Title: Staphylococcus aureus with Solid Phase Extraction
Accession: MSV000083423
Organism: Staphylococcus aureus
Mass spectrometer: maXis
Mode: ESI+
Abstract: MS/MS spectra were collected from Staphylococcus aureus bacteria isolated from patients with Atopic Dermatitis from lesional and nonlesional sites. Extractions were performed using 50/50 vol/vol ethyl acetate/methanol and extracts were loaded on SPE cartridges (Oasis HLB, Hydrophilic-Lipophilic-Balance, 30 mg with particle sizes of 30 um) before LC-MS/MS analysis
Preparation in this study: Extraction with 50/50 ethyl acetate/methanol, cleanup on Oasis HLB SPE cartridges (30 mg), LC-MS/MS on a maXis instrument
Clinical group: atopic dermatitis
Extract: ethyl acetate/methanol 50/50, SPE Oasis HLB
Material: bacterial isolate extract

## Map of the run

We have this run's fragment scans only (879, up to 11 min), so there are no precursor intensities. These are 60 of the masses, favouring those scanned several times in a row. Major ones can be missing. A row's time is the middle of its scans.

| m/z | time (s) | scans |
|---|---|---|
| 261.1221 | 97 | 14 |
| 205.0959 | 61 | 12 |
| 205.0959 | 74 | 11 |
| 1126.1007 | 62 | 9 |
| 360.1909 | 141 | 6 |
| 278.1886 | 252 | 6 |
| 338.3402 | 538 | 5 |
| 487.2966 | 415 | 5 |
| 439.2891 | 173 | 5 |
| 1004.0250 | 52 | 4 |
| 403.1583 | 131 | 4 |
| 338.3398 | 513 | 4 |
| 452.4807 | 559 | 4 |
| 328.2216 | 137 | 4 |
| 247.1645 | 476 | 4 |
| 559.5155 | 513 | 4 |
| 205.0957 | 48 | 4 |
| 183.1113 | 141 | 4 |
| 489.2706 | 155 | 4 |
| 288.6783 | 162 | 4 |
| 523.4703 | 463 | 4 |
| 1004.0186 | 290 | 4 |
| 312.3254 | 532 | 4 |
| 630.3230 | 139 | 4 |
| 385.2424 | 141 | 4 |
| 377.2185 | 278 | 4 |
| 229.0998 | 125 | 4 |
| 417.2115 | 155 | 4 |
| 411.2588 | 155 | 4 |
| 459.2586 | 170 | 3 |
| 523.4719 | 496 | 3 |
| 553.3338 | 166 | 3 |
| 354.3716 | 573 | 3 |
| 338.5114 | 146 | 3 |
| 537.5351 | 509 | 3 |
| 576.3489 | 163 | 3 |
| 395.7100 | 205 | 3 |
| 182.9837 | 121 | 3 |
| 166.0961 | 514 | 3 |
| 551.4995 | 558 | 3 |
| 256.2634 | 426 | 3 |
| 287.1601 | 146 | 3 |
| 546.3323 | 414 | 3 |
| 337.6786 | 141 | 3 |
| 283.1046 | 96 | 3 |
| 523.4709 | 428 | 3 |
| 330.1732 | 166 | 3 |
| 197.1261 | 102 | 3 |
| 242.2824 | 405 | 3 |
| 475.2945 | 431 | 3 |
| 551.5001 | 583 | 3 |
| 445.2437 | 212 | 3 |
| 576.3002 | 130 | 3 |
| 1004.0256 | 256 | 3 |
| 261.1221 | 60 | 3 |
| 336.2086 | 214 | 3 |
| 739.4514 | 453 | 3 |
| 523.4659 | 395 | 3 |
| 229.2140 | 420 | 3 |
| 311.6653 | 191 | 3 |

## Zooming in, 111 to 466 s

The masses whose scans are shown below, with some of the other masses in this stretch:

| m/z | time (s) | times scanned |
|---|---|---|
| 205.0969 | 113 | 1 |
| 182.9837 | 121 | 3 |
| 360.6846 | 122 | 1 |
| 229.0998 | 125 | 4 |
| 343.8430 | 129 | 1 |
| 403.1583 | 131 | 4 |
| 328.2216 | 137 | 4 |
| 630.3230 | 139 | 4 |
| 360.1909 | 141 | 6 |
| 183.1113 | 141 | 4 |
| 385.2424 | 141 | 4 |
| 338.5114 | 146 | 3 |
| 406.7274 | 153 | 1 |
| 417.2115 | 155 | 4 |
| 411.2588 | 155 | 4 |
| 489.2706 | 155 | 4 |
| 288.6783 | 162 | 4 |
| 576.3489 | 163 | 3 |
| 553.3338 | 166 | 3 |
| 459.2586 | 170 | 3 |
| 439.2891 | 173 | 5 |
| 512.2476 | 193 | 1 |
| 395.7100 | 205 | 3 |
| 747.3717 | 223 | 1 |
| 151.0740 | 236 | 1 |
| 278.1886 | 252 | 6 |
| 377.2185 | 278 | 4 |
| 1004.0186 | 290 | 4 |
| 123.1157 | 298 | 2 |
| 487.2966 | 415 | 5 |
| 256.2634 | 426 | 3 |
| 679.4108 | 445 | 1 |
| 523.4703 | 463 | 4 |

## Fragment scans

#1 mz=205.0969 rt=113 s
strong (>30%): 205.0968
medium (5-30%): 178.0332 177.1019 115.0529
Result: Likely formula C11H12N2O2 ([M+H]+, ion C11H13N2O2+).

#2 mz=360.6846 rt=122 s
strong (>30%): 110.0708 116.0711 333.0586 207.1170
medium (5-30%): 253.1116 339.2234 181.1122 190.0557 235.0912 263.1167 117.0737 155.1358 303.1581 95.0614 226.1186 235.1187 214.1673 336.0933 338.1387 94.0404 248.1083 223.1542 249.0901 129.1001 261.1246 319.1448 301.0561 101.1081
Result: Fragments with one fitting formula: 116.0711 C5H10NO2+, 101.1081 C5H13N2+, 95.0614 C5H7N2+. Formula: undetermined. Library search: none.

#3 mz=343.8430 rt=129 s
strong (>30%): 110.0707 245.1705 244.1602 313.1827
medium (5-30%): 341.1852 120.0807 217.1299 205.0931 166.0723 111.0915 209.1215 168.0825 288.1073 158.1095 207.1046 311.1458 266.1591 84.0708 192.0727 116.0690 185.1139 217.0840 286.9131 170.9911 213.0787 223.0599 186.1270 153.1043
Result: Fragments with one fitting formula: 120.0807 C8H10N+, 116.0690 C5H10NO2+. Commonly read as 120.0807 (phenylalanine immonium), though other structures fit. Formula: undetermined. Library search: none.

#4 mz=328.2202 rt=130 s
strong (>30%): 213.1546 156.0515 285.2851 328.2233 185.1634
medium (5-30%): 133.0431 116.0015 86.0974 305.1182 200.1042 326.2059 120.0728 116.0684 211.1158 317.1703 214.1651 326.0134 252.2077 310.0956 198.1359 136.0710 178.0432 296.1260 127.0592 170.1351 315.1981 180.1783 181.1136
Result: Tentative composition C16H30N3O4+. A better scan would help confirm this. Much of the strong signal is not assigned to this ion.

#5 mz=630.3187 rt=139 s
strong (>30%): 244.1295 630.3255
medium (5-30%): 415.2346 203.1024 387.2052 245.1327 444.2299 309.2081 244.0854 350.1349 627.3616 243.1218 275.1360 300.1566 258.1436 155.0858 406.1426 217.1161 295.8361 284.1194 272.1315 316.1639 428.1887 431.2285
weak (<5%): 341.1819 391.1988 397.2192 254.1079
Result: Likely formula C30H43N7O8 ([M+H]+, ion C30H44N7O8+). Class: Polypeptides. A better scan would help confirm this.
Assigned peaks:
155.0858 C12H11+
254.1079 C6H16N5O6+
406.1426 C16H20N7O6+
630.3255 C30H44N7O8+ precursor
Ranked candidates for C30H43N7O8 [M+H]+:
NCCCCC(NC(=O)C1CCC(=O)N1)C(=O)NC(Cc1ccccc1)C(=O)N1CCCC1C(=O)NC(CCC(N)=O)C(=O)O (in silico): 19%
none of these: 81%

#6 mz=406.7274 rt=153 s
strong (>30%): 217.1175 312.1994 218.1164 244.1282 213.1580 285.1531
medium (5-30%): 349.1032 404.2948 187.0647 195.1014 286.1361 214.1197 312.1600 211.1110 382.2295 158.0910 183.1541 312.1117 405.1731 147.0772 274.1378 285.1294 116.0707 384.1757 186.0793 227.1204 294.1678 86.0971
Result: Fragments with one fitting formula: 116.0707 C5H10NO2+, 86.0971 C5H12N+. Commonly read as 86.0971 (leucine or isoleucine immonium), though other structures fit. Formula: undetermined. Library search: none.

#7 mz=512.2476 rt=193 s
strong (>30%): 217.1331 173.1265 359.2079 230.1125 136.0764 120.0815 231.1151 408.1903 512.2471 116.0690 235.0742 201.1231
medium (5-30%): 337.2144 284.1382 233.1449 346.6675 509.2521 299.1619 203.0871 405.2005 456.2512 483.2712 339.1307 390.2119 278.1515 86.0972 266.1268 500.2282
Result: Fragments with one fitting formula: 116.0690 C5H10NO2+, 86.0972 C5H12N+. Commonly read as 86.0972 (leucine or isoleucine immonium), though other structures fit. Formula: undetermined. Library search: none.

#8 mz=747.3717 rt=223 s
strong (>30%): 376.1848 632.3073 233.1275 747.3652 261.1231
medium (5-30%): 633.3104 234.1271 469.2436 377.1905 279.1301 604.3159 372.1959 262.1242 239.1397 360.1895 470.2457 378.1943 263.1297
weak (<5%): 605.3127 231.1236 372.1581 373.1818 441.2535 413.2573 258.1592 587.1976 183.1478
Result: Likely formula C39H50N6O9 ([M+H]+, ion C39H51N6O9+). A better scan would help confirm this.
Assigned peaks:
183.1478 C10H19N2O+
233.1275 C13H17N2O2+
234.1271 C17H16N+
258.1592 C15H20N3O+
261.1231 C14H17N2O3+
587.1976 C32H31N2O9+
632.3073 C34H42N5O7+
747.3652 C39H51N6O9+ precursor

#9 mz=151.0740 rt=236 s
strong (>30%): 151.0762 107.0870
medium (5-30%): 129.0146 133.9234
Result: Tentative composition C9H11O2+.

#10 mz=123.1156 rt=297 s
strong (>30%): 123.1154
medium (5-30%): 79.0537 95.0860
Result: Tentative composition C9H15+. A better scan would help confirm this.
Assigned peaks:
79.0537 C6H7+ (C3H8 lost)
95.0860 C7H11+ (C2H4 lost)
123.1154 C9H15+ precursor

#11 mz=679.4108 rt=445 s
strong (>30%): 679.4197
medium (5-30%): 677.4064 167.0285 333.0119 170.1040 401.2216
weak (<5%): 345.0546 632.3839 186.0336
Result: Tentative composition C39H60NaO8+. This ion alone may not settle the call.

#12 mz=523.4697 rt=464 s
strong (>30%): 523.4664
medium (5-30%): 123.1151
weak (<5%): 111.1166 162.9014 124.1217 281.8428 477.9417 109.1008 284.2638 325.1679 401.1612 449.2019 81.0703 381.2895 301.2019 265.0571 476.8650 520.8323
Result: Fragments with one fitting formula: 111.1166 C8H15+, 81.0703 C6H9+. Formula: undetermined. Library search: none.

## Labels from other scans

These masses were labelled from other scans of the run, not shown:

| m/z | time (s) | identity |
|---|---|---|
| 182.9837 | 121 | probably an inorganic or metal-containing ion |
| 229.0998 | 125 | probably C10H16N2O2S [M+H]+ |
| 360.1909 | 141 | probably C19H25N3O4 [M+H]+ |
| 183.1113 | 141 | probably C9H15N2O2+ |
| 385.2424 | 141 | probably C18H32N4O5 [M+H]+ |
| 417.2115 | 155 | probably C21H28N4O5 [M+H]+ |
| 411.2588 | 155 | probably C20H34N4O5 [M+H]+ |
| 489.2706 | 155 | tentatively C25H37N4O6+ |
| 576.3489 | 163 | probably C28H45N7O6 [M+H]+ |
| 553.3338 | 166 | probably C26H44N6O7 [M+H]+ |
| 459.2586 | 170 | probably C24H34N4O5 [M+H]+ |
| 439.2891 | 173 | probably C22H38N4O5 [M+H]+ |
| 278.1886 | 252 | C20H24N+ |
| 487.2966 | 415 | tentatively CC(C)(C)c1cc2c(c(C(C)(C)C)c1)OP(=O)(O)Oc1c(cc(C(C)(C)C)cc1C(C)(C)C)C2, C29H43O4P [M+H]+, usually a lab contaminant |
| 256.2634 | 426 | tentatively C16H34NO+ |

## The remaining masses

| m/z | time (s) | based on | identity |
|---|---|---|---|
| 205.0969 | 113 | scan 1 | probably C11H12N2O2 [M+H]+ |
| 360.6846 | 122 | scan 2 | not assigned |
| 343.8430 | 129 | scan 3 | not assigned |
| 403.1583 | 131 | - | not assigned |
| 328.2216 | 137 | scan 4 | tentatively C16H30N3O4+ (the spectrum may be mixed) |
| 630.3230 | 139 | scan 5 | probably C30H43N7O8 [M+H]+ |
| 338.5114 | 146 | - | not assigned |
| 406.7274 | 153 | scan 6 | not assigned |
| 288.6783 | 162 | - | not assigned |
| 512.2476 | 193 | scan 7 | not assigned |
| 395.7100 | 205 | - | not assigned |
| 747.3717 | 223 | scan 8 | probably C39H50N6O9 [M+H]+ |
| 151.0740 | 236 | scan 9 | tentatively C9H11O2+ |
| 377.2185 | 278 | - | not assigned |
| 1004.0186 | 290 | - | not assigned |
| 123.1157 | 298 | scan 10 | tentatively C9H15+ |
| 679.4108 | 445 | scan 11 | tentatively C39H60NaO8+ |
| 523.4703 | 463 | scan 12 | not assigned |